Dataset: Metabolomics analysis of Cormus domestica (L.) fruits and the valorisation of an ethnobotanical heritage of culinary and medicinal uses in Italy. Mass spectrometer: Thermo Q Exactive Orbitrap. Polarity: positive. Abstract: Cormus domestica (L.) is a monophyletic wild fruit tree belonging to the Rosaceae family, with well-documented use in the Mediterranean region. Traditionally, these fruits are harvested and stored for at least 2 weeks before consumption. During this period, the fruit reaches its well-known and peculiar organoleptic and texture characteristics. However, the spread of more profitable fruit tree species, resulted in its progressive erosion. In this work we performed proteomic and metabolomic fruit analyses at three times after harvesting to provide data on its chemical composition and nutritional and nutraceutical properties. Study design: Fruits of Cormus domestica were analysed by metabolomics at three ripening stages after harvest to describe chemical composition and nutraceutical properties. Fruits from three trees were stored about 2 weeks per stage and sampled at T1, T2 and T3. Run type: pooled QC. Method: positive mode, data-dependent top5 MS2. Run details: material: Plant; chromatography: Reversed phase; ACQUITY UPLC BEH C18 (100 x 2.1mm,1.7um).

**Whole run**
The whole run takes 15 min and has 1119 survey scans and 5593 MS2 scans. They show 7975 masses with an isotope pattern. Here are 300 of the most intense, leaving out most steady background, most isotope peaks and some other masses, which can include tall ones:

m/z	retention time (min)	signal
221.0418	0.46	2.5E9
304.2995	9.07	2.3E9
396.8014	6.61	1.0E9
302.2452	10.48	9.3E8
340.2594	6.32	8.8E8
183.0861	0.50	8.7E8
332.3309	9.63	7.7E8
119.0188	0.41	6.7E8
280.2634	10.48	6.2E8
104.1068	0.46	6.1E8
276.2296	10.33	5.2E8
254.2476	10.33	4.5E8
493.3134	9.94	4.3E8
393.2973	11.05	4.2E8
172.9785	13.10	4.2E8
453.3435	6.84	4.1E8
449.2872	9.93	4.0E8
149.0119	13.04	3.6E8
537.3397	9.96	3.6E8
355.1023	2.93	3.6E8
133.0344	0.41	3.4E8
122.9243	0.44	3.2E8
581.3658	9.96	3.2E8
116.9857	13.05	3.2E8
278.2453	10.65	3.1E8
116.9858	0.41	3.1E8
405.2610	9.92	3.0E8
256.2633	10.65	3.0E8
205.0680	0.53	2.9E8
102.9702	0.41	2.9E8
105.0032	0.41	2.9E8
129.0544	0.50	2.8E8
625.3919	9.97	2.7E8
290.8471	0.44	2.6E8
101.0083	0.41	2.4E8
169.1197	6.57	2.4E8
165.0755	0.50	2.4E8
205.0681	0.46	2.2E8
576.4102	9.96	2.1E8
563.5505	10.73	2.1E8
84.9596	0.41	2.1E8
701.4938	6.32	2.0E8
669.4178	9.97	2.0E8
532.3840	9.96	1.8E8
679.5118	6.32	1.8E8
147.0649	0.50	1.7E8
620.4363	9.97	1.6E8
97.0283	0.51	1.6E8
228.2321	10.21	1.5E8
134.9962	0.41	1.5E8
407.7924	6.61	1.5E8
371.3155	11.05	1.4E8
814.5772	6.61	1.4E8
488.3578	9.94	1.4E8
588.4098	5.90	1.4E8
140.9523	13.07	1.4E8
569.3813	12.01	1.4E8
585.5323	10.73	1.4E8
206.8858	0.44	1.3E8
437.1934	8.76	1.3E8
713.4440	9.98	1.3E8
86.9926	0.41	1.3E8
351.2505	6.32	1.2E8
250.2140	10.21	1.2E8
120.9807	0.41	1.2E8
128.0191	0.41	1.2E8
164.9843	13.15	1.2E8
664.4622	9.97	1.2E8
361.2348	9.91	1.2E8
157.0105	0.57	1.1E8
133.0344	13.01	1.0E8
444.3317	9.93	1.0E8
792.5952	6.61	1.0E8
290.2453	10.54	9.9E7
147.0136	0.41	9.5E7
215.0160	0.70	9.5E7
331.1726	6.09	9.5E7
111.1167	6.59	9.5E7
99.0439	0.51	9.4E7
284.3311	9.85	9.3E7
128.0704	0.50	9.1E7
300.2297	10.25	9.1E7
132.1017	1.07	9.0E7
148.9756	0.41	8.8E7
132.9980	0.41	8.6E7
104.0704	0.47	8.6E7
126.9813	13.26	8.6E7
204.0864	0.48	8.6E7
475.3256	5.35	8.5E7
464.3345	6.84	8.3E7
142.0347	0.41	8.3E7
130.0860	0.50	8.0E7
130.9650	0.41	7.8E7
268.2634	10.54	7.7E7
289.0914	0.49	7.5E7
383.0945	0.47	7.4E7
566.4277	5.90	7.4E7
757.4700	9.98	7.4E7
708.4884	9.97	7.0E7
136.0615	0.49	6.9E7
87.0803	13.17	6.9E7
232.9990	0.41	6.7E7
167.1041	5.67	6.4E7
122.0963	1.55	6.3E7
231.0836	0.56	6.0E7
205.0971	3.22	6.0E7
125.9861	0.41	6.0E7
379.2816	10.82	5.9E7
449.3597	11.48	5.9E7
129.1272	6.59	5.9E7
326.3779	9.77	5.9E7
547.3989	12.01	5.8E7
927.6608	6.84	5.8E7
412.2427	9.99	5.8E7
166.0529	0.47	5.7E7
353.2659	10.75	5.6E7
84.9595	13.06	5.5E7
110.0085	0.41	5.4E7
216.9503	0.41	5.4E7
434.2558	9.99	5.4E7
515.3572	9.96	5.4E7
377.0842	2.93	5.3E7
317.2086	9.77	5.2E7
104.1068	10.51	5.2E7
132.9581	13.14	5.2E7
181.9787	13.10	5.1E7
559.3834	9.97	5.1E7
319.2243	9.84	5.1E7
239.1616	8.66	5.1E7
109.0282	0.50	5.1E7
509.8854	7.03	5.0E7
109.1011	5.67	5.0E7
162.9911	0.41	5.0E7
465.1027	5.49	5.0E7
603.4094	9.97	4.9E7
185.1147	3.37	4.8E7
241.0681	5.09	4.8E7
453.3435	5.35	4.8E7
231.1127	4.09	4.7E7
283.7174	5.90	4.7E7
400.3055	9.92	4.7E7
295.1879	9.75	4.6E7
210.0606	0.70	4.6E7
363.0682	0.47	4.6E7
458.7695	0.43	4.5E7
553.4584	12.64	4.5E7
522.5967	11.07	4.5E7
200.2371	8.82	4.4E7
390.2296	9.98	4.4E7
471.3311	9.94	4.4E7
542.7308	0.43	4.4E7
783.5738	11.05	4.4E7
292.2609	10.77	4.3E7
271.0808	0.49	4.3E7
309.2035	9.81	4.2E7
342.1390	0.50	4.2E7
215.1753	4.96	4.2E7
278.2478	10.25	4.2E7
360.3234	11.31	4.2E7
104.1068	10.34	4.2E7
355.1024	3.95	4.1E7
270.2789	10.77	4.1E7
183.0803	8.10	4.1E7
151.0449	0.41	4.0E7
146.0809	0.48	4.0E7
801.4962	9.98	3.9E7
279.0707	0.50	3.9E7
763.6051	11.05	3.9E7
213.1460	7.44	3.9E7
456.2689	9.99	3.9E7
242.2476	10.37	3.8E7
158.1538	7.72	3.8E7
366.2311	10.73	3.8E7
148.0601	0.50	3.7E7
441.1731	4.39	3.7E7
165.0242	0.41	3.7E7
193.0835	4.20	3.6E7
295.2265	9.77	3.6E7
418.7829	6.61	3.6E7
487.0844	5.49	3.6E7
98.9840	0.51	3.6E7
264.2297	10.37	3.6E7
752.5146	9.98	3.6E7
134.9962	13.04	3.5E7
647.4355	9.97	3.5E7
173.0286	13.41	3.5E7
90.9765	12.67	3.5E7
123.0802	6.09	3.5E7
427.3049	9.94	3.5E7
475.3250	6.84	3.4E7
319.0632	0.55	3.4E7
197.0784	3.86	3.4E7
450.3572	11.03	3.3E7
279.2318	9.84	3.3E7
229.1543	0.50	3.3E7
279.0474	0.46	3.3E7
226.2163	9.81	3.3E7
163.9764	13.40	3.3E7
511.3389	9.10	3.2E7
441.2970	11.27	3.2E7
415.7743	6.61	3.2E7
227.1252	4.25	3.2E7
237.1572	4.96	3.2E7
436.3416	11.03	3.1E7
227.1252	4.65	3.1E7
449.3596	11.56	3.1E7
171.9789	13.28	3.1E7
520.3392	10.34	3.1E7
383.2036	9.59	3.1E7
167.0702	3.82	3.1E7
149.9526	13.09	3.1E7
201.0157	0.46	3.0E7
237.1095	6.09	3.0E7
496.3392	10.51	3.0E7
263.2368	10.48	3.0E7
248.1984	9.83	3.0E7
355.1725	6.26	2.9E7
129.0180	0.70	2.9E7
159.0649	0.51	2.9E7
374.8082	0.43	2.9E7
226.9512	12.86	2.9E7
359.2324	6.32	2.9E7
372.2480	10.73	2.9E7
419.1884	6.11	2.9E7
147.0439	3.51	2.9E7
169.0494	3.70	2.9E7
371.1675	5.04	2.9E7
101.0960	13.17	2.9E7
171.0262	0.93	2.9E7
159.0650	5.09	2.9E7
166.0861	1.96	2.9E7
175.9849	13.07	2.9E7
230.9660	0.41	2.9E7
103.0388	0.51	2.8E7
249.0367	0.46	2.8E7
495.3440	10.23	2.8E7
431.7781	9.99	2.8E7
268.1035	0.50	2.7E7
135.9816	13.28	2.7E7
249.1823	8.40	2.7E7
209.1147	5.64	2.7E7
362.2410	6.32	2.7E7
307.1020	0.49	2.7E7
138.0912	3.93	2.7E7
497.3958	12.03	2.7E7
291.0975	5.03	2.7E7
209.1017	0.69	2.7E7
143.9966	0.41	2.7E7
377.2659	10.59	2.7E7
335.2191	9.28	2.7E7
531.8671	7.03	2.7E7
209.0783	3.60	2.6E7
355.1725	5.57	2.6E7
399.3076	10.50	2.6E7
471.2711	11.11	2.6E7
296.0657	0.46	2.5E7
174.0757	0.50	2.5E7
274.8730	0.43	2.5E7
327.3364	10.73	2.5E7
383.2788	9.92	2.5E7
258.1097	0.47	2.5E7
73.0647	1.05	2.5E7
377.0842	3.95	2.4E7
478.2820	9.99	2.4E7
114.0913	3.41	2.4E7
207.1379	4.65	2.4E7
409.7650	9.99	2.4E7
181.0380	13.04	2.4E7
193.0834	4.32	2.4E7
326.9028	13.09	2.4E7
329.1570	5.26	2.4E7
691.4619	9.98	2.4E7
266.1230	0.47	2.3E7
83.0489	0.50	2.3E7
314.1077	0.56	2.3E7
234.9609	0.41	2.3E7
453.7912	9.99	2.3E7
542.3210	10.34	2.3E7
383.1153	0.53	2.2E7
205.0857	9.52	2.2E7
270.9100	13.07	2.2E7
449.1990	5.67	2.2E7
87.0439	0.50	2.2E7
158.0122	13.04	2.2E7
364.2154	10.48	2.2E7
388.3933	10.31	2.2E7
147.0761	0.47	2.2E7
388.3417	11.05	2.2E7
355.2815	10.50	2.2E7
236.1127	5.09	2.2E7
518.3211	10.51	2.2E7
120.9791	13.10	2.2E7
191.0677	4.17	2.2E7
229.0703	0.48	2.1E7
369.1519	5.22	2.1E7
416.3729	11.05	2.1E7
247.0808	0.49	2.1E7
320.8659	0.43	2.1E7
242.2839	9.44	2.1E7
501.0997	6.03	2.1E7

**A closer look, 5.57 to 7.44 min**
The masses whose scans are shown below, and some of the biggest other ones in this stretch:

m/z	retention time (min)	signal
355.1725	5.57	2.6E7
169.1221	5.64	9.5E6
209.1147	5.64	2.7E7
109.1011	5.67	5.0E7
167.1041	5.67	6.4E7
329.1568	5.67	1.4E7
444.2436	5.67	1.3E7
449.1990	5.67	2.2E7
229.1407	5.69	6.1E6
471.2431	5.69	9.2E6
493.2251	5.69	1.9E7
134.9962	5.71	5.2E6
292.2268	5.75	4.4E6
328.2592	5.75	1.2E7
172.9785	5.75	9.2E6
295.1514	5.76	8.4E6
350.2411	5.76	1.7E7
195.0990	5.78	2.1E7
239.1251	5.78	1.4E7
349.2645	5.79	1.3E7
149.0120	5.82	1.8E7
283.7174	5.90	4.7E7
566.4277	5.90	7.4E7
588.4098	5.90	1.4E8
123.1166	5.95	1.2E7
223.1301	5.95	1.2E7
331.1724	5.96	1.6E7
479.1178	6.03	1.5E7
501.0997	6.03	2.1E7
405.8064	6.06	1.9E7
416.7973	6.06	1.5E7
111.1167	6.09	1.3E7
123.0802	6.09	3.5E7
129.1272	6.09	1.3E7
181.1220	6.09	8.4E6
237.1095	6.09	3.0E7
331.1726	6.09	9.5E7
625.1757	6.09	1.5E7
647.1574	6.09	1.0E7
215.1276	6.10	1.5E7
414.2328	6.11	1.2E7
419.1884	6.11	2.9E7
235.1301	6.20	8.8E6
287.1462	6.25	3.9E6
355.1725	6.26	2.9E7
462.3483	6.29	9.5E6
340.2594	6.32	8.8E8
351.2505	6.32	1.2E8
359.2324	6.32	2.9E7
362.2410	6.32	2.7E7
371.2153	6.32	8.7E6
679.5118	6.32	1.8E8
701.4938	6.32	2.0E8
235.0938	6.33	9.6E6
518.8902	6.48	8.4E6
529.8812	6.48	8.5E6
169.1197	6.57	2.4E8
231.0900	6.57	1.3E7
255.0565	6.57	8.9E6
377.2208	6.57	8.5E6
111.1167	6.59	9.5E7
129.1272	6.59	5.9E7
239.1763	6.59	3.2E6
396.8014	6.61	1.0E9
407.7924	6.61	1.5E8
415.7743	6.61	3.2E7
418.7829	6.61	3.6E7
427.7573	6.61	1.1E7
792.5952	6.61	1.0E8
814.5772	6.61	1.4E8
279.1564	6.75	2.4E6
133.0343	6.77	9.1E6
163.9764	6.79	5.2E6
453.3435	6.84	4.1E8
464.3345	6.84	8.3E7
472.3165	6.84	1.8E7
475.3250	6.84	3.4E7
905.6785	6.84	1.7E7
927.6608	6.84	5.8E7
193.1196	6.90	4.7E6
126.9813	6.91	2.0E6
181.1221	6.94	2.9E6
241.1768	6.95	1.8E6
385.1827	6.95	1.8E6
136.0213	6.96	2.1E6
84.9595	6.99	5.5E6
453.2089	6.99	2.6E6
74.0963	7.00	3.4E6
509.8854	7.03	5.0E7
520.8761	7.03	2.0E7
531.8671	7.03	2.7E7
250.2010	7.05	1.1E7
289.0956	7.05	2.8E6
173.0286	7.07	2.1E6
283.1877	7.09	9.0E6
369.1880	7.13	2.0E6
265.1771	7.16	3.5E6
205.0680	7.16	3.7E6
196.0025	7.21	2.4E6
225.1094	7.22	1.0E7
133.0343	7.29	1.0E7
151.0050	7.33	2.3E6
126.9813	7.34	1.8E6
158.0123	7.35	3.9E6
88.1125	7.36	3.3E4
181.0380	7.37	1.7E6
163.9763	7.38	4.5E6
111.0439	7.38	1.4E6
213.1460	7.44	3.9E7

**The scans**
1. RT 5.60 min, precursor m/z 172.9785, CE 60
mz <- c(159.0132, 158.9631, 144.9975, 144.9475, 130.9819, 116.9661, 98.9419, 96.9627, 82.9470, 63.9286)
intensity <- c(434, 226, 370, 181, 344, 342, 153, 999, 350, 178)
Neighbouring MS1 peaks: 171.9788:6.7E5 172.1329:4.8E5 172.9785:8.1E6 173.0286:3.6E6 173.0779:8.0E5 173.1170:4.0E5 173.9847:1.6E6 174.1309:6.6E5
Likely inorganic or metal-containing ion. Estimated probability 0.80.

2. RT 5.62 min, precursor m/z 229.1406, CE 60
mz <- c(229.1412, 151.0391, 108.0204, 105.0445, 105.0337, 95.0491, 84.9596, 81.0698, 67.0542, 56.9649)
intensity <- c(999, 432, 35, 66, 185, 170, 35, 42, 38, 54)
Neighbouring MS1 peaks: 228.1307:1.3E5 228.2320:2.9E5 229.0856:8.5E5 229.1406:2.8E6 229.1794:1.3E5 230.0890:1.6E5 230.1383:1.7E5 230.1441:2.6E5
Ion formula probably C10H22NaO4+.

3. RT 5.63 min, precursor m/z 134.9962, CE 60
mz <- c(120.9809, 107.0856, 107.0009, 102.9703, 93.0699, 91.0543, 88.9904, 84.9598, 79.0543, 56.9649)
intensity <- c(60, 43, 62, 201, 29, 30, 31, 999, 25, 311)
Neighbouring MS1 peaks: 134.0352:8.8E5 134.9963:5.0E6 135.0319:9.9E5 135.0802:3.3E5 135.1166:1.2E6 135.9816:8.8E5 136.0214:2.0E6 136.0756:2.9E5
Probably not a sample metabolite as such: calcium adduct ion, CaC2H7O4+. Estimated probability 0.78.

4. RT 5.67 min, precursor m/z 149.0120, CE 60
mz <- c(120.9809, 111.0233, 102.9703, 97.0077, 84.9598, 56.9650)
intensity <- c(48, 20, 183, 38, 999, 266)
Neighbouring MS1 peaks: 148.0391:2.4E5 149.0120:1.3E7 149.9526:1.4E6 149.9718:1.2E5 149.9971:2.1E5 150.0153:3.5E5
Probably not a sample metabolite as such: calcium adduct ion, CaC3H9O4+. Estimated probability 0.72.

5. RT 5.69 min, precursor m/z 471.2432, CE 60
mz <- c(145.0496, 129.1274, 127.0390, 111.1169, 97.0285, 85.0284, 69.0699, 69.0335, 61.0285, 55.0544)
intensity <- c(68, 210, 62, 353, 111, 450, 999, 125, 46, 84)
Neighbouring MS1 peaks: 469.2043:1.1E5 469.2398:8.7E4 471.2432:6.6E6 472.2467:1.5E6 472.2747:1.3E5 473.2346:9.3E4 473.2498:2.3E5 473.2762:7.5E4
Level 2: C20H38O12 | [M+H]+ | OC1C(OC2C(OCCC(O)CCC(C)C)OC(CO)C(O)C2O)OC(CO)C(O)C1O Stereochemistry is not determined. Belongs to Fatty Acyls.

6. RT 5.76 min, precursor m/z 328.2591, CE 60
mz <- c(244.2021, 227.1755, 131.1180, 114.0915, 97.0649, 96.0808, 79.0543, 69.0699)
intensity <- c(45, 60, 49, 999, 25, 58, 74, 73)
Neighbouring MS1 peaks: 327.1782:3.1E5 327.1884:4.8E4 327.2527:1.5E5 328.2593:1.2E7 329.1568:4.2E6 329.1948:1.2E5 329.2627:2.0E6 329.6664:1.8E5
C17H34N3O3+; most likely C17H33N3O3 as [M+H]+. No structure assigned. Estimated probability 0.92. Likely class: Fatty Acyls.
Candidates for C17H33N3O3 [M+H]+, with the chance of each: CCCCC(=O)NCCCCCC(=O)NCCCCCC(N)=O (in silico): 15% | none of these: 85%

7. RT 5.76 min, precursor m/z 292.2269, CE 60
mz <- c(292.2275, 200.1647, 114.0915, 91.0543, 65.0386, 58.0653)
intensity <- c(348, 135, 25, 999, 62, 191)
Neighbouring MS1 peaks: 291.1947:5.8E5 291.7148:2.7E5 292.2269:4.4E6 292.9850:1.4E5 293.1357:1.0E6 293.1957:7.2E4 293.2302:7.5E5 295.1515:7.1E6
C18H30NO2+; most likely C18H30NO2 as [M]+. No structure assigned. Estimated probability 0.92. Likely class: Benzene and substituted derivatives.
Candidates for C18H30NO2 [M]+, with the chance of each: C[N+](C)(CCCCCCCCC(=O)O)Cc1ccccc1 (in silico): 13% | none of these: 87%

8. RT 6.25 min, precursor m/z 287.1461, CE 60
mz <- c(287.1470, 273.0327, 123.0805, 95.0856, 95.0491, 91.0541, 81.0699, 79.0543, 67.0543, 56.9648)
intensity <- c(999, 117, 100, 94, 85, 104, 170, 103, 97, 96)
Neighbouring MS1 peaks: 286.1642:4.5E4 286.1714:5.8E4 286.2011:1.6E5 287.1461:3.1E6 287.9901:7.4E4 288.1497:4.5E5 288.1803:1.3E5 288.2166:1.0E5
Fragments with one fitting formula: 123.0805 C8H11O+, 91.0541 C7H7+, 81.0699 C6H9+, 79.0543 C6H7+, 67.0543 C5H7+.

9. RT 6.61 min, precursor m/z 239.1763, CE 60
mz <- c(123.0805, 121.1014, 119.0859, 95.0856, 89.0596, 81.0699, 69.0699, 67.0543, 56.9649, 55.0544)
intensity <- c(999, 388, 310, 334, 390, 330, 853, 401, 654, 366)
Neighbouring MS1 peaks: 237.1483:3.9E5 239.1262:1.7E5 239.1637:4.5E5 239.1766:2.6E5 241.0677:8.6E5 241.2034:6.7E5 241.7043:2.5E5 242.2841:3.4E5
Fragments with one fitting formula: 123.0805 C8H11O+, 121.1014 C9H13+, 89.0596 C4H9O2+, 69.0699 C5H9+, 67.0543 C5H7+. The spectrum may be mixed.

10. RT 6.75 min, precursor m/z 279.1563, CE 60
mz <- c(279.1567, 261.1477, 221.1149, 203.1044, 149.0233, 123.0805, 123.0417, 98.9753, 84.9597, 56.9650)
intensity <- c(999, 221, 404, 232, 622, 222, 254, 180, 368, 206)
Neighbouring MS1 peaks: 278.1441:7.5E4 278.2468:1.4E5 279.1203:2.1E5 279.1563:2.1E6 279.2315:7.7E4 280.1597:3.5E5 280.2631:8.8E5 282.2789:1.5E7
C14H24NaO4+; most likely C14H24O4 as [M+Na]+. No structure assigned.

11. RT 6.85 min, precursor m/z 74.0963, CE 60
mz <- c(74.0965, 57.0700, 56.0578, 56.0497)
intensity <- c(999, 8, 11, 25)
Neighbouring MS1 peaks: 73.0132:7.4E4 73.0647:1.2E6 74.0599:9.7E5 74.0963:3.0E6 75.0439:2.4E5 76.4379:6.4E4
Neutral losses: NH3 to 57.0700. Composition C4H12N+; not identified further.

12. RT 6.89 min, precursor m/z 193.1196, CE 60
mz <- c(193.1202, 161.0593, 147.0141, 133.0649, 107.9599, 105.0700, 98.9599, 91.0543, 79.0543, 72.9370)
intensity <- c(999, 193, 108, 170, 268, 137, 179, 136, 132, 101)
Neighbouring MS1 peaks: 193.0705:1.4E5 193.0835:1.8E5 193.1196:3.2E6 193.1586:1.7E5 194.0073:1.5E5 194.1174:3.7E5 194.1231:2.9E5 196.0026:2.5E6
Ion formula probably C10H18NaO2+. A better scan would help confirm this.

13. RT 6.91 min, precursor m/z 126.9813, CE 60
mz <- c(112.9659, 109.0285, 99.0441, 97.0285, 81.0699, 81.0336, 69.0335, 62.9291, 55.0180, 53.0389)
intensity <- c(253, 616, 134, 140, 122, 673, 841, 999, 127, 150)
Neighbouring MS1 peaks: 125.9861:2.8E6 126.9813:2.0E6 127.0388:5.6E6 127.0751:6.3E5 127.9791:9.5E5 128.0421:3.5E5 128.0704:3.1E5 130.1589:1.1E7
Probably not a sample metabolite as such: copper adduct ion, CuC2H8O2+. A better scan would help confirm this. Estimated probability 0.92. The spectrum may be mixed.

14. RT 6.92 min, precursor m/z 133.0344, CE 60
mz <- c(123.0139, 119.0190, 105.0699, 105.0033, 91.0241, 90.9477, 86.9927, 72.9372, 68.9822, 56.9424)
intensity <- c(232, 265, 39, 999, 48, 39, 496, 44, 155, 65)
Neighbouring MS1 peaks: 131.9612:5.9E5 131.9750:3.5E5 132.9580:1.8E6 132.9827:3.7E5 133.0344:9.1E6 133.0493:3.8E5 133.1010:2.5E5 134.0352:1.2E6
Probably not a sample metabolite as such: magnesium adduct ion, MgC3H9O4+. Estimated probability 0.97.

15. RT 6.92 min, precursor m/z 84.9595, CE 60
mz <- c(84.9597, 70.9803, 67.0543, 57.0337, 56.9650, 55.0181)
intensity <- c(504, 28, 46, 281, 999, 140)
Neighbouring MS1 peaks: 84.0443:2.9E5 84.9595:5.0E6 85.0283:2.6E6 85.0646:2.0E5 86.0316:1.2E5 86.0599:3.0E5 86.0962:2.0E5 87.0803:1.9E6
Likely inorganic or metal-containing ion. Estimated probability 0.80.

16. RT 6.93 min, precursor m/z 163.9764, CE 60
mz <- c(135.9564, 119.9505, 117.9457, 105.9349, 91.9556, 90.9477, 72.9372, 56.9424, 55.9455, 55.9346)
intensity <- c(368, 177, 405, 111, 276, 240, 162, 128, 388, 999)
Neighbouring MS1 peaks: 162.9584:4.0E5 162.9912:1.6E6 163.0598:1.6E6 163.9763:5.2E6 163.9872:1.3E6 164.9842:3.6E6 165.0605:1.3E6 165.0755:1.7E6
Likely inorganic or metal-containing ion. Estimated probability 0.80.

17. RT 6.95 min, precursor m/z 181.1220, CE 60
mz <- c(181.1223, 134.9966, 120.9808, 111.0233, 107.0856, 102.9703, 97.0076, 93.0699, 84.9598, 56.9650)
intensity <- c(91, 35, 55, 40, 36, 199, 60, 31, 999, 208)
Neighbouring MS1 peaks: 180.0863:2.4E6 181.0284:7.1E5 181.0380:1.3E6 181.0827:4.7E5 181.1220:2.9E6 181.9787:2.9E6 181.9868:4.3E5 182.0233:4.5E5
Ion formula probably C11H17O2+. This spectrum alone may not be enough to confirm it. Some main peaks are unassigned, so the spectrum may be mixed. The spectrum may be mixed.

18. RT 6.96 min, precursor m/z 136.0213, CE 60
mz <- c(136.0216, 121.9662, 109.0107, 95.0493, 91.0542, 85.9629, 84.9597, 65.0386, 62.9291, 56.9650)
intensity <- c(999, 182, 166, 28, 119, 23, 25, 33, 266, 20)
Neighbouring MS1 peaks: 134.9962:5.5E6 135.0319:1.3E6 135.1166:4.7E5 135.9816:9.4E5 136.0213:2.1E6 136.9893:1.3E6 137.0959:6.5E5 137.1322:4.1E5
Neutral losses: HCN to 109.0107. Ion formula probably C7H6NS+.

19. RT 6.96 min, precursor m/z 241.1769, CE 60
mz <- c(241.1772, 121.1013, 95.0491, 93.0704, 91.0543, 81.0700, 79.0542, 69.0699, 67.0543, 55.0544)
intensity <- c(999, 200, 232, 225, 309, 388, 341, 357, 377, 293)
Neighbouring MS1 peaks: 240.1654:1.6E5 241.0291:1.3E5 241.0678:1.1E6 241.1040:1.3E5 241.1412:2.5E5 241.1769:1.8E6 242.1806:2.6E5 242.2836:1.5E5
No annotation. The spectrum may be mixed.

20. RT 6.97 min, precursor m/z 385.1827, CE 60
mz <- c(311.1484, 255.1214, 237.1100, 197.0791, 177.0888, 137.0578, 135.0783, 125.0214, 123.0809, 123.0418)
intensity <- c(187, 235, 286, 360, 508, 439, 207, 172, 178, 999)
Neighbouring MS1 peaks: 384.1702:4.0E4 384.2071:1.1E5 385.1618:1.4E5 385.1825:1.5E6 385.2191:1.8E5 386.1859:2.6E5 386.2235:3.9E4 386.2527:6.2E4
Fragments with one fitting formula: 123.0809 C8H11O+. Candidate ion formulas, none certain: C17H30NaO8+, score 0.65. If right, neutral C17H30O8, [M+Na]+.

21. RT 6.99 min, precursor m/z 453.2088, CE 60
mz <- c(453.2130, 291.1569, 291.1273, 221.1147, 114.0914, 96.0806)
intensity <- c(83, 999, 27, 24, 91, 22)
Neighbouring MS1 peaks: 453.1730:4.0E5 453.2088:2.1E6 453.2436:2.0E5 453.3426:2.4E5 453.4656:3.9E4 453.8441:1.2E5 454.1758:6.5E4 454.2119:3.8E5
Neutral losses: C6H10O5 to 291.1569. Ion formula probably C21H34NaO9+. Estimated probability 0.72.

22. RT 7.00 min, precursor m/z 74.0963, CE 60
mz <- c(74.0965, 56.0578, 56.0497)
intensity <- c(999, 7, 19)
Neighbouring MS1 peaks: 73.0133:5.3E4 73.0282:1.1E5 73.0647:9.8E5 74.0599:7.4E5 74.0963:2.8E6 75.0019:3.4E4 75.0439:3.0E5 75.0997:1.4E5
Composition C4H12N+; not identified further. A better scan would help confirm this.

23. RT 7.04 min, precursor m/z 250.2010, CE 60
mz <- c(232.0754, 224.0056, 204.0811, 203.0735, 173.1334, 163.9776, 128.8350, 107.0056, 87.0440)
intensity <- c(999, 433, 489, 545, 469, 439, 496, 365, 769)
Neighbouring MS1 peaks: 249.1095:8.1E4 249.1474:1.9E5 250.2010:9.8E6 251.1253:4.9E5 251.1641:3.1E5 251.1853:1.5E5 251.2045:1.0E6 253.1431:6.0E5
Ion formula probably C12H28NO4+. A better scan would help confirm this. Some main peaks are unassigned, so the spectrum may be mixed.

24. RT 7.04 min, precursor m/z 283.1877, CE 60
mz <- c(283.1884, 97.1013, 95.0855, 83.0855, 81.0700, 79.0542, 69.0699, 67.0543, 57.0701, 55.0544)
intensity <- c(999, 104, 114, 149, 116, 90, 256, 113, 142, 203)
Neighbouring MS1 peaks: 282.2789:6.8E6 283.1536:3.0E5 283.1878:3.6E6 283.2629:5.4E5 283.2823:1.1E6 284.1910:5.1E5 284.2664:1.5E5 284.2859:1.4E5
C14H28NaO4+; most likely C14H28O4 as [M+Na]+. No structure assigned. A better scan would help confirm this. Estimated probability 0.74.

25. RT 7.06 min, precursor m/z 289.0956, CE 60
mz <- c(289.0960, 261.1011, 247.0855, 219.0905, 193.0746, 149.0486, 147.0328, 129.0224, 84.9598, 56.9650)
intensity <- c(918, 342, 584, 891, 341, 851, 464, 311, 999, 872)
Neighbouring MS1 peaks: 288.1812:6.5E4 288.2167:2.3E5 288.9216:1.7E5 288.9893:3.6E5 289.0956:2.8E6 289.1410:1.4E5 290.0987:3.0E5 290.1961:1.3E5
Neutral losses: CO to 261.1011, C2H2O to 247.0855.

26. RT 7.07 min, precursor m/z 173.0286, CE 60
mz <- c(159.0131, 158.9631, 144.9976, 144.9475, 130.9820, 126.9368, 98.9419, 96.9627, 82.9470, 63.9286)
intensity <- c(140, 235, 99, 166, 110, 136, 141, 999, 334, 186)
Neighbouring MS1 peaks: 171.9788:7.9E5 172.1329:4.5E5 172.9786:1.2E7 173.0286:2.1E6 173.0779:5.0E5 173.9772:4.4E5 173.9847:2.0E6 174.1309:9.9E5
Likely inorganic or metal-containing ion. Estimated probability 0.80. The spectrum may be mixed.

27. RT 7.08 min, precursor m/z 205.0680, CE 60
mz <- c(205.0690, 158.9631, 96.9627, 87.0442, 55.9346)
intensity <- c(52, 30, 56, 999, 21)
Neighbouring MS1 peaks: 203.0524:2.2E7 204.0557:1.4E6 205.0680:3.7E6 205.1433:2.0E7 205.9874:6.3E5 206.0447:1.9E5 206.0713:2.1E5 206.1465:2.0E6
Likely Mannitol, OCC(O)C(O)C(O)C(O)CO or a close isomer (C6H14O6, [M+Na]+). This ion alone may not settle the call. Estimated probability 0.84. The spectrum may be mixed.

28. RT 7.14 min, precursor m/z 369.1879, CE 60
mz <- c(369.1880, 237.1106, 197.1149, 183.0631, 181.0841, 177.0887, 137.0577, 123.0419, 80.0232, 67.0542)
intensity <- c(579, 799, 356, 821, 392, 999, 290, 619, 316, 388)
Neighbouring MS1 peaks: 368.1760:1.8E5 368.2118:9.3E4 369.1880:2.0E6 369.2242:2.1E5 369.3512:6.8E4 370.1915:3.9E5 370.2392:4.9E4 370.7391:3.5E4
C17H30NaO7+; most likely C17H30O7 as [M+Na]+. No structure assigned. A better scan would help confirm this. Estimated probability 0.78.

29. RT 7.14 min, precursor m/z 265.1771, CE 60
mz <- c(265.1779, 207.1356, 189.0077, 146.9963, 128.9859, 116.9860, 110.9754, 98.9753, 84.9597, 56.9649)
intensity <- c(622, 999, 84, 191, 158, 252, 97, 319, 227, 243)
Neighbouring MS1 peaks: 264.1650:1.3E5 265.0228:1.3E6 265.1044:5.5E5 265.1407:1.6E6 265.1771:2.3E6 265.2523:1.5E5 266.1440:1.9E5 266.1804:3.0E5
Ion formula probably C14H26NaO3+. This ion alone may not settle the call. The spectrum may be mixed.

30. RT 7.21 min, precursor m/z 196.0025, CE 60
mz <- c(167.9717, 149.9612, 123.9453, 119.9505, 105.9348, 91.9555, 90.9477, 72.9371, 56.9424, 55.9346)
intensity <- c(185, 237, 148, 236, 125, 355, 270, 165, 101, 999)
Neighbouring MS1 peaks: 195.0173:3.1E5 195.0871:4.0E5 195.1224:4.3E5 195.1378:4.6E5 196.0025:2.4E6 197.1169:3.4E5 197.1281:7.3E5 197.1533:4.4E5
Likely inorganic or metal-containing ion. Estimated probability 0.80.

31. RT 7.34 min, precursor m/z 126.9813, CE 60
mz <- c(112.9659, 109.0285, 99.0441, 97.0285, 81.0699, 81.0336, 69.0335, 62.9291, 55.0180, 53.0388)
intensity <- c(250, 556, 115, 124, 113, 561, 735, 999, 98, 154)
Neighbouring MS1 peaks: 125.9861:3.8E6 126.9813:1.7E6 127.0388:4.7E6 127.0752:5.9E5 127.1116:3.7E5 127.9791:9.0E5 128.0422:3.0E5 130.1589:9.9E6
No confident match or formula. The spectrum may be mixed.

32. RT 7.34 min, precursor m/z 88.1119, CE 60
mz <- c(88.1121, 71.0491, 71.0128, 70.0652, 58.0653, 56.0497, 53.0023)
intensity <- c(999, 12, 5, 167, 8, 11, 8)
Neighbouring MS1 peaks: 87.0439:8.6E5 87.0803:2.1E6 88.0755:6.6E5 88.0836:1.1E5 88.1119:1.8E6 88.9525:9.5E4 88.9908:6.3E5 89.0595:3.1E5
Composition C5H14N+; not identified further.

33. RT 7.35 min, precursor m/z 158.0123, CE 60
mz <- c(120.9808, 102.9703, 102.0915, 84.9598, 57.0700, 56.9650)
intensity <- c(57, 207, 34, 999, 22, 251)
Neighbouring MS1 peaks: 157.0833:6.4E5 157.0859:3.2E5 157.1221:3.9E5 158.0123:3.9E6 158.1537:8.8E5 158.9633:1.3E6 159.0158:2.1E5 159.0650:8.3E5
Likely inorganic or metal-containing ion. Estimated probability 0.80.

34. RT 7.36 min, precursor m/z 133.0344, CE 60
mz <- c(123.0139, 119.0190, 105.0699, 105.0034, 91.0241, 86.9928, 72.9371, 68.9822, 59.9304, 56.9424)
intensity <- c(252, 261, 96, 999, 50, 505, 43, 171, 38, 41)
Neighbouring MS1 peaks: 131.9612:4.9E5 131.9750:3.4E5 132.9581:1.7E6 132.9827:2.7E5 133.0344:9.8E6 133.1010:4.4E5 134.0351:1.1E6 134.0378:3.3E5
Probably not a sample metabolite as such: magnesium adduct ion, MgC3H9O4+. Estimated probability 0.97.

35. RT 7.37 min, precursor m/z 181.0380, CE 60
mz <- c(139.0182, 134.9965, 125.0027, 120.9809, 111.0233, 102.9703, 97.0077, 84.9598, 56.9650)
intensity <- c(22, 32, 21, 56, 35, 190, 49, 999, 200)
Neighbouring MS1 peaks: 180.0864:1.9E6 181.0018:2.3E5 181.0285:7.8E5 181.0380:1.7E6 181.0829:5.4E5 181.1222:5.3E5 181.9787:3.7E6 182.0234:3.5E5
Likely inorganic or metal-containing ion. Estimated probability 0.80. The spectrum may be mixed.

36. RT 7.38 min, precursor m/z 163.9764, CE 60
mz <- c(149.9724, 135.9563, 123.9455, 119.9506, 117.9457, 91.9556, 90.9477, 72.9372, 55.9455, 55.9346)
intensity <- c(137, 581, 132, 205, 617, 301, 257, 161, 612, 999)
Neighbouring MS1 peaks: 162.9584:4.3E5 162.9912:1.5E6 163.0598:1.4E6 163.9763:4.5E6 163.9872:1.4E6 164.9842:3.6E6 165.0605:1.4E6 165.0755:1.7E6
Likely inorganic or metal-containing ion. Estimated probability 0.80.

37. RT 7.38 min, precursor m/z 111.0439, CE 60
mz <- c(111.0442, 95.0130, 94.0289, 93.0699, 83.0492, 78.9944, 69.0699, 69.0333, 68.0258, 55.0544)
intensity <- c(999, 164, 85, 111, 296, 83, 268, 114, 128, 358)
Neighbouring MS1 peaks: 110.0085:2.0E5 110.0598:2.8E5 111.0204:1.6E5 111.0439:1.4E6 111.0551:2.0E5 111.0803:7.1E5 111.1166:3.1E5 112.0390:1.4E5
Neutral losses: CO to 83.0492, C2H2O to 69.0333. C6H7O2+; most likely C6H6O2 as [M+H]+. No structure assigned. Estimated probability 0.84. The spectrum may be mixed.
Candidates for C6H6O2 [M+H]+, with the chance of each: 2-Acetylfuran, CC(=O)c1ccco1: 6% | Hydroquinone, Oc1ccc(O)cc1: 6% | Resorcinol, Oc1cccc(O)c1: 6% | Catechol, Oc1ccccc1O: 4% | none of these: 78%

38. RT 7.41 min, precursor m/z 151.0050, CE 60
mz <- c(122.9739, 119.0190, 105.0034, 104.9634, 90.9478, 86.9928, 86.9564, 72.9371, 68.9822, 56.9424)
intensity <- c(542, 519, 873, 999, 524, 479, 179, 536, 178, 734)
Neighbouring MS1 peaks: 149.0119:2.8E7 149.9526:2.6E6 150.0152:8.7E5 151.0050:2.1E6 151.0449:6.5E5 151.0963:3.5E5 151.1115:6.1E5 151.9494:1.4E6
Likely inorganic or metal-containing ion. Estimated probability 0.80. The spectrum may be mixed.

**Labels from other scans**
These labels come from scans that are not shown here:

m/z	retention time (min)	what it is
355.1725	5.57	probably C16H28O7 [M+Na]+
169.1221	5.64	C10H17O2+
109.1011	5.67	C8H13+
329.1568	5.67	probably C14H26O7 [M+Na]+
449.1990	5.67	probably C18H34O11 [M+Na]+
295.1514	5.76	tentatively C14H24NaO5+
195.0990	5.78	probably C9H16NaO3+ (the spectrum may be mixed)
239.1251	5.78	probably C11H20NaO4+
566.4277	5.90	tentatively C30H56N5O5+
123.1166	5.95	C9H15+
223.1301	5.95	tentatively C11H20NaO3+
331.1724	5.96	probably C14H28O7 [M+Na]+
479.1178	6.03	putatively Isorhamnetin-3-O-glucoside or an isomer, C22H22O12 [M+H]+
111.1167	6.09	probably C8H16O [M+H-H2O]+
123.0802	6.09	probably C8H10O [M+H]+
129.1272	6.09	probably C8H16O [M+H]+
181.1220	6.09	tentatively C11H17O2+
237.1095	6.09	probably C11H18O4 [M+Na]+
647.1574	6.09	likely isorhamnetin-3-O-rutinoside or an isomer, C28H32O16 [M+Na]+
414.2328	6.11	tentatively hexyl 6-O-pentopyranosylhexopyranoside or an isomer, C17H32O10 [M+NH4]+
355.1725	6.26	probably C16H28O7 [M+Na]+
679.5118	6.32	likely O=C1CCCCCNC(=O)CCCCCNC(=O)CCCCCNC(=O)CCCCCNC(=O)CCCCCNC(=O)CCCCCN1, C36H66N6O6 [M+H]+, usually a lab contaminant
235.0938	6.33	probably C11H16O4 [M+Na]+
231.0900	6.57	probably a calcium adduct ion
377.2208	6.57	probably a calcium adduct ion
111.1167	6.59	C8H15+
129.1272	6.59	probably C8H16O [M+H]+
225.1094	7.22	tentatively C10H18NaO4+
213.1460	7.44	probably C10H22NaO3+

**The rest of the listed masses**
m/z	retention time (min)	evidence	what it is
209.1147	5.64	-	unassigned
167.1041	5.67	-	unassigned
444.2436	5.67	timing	probably [M+NH4]+ of the molecule that gives 449.1990 (C18H34O11)
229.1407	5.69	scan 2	tentatively C10H22NaO4+
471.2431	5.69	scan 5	putatively CC(C)CCC(O)CCOC1OC(CO)C(O)C(O)C1OC1OC(CO)C(O)C(O)C1O or an isomer, C20H38O12 [M+H]+
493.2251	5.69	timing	probably [M+Na]+ of the molecule that gives 471.2431 (C20H38O12)
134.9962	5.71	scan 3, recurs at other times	probably a calcium adduct ion (perhaps background, or a peak's tail)
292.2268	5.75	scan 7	probably C18H30NO2 [M]+
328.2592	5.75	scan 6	probably C17H33N3O3 [M+H]+
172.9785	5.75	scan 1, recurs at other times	probably an inorganic or metal-containing ion (perhaps background, or a peak's tail)
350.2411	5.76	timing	probably [M+Na]+ of the molecule that gives 328.2592 (C17H33N3O3)
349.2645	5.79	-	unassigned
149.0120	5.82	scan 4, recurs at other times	probably a calcium adduct ion (perhaps background, or a peak's tail)
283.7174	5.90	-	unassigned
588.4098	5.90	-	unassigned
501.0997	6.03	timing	probably [M+Na]+ of the molecule that gives 479.1178 (putatively Isorhamnetin-3-O-glucoside or an isomer)
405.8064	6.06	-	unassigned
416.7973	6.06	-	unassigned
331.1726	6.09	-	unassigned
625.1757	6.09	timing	probably [M+H]+ of the molecule that gives 647.1574 (likely isorhamnetin-3-O-rutinoside or an isomer)
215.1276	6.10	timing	probably [M+H]+ of the molecule that gives 237.1095 (C11H18O4)
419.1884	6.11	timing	probably [M+Na]+ of the molecule that gives 414.2328 (tentatively hexyl 6-O-pentopyranosylhexopyranoside or an isomer)
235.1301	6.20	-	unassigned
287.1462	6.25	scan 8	unassigned
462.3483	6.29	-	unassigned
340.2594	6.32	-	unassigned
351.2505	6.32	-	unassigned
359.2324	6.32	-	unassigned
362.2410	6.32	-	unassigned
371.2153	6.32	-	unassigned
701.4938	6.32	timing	probably [M+Na]+ of the molecule that gives 679.5118 (C36H66N6O6), usually a lab contaminant
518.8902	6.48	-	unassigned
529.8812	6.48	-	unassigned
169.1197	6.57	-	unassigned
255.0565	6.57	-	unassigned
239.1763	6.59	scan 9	unassigned
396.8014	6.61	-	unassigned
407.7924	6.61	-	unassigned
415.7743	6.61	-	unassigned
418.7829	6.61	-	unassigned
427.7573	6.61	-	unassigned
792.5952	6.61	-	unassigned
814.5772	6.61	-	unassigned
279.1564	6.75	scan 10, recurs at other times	probably C14H24O4 [M+Na]+ (perhaps background, or a peak's tail)
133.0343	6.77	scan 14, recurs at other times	probably a magnesium adduct ion (perhaps background, or a peak's tail)
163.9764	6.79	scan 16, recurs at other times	probably an inorganic or metal-containing ion (perhaps background, or a peak's tail)
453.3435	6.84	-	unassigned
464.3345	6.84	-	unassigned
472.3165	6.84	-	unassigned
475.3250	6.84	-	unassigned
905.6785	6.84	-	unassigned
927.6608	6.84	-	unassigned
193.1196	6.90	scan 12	tentatively C10H18NaO2+
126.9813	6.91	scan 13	probably a copper adduct ion
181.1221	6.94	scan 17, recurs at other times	tentatively C11H17O2+ (the spectrum may be mixed) (perhaps background, or a peak's tail)
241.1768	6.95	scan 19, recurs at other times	unassigned (perhaps background, or a peak's tail)
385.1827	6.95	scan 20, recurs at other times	unassigned (perhaps background, or a peak's tail)
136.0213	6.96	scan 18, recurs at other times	tentatively C7H6NS+ (perhaps background, or a peak's tail)
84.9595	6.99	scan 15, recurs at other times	probably an inorganic or metal-containing ion (perhaps background, or a peak's tail)
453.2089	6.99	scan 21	tentatively C21H34NaO9+
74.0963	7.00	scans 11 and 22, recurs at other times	probably C4H12N+ (perhaps background, or a peak's tail)
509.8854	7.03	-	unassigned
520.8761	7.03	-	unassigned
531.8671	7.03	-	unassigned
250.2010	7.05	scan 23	tentatively C12H28NO4+ (the spectrum may be mixed)
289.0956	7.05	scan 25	unassigned
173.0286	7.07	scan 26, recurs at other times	probably an inorganic or metal-containing ion (perhaps background, or a peak's tail)
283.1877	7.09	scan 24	probably C14H28O4 [M+Na]+
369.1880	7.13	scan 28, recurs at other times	probably C17H30O7 [M+Na]+ (perhaps background, or a peak's tail)
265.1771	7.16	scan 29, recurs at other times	tentatively C14H26NaO3+ (the spectrum may be mixed) (perhaps background, or a peak's tail)
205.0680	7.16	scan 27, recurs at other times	likely Mannitol or an isomer, C6H14O6 [M+Na]+ (the spectrum may be mixed) (perhaps background, or a peak's tail)
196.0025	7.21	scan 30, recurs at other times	probably an inorganic or metal-containing ion (perhaps background, or a peak's tail)
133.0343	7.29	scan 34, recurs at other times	probably a magnesium adduct ion (perhaps background, or a peak's tail)
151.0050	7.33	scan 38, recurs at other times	probably an inorganic or metal-containing ion (perhaps background, or a peak's tail)
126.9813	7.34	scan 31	unassigned
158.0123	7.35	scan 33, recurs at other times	probably an inorganic or metal-containing ion (perhaps background, or a peak's tail)
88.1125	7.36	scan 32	probably C5H14N+
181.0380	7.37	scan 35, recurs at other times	probably an inorganic or metal-containing ion (perhaps background, or a peak's tail)
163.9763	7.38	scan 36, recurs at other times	probably an inorganic or metal-containing ion (perhaps background, or a peak's tail)
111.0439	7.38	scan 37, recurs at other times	probably C6H6O2 [M+H]+ (the spectrum may be mixed) (perhaps background, or a peak's tail)

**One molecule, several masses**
- At 5.67 min, 2 masses probably come from one molecule, C18H34O11: 449.1990 [M+Na]+ and 444.2436 [M+NH4]+.
- At 5.69 min, 2 masses probably come from one molecule, putatively CC(C)CCC(O)CCOC1OC(CO)C(O)C(O)C1OC1OC(CO)C(O)C(O)C1O or an isomer (C20H38O12): 471.2431 [M+H]+ and 493.2251 [M+Na]+.
- At 5.75 min, 2 masses probably come from one molecule, C17H33N3O3: 328.2592 [M+H]+ and 350.2411 [M+Na]+.
- At 6.03 min, 2 masses probably come from one molecule, putatively Isorhamnetin-3-O-glucoside or an isomer (C22H22O12): 479.1178 [M+H]+ and 501.0997 [M+Na]+.
- At 6.09 min, 2 masses probably come from one molecule, likely isorhamnetin-3-O-rutinoside or an isomer (C28H32O16): 647.1574 [M+Na]+ and 625.1757 [M+H]+.
- At 6.09 min, 2 masses probably come from one molecule, C11H18O4: 237.1095 [M+Na]+ and 215.1276 [M+H]+.
- At 6.11 min, 2 masses probably come from one molecule, tentatively hexyl 6-O-pentopyranosylhexopyranoside or an isomer (C17H32O10): 414.2328 [M+NH4]+ and 419.1884 [M+Na]+.
- At 6.32 min, 2 masses probably come from one molecule, likely O=C1CCCCCNC(=O)CCCCCNC(=O)CCCCCNC(=O)CCCCCNC(=O)CCCCCNC(=O)CCCCCN1 (C36H66N6O6), usually a lab contaminant: 679.5118 [M+H]+ and 701.4938 [M+Na]+.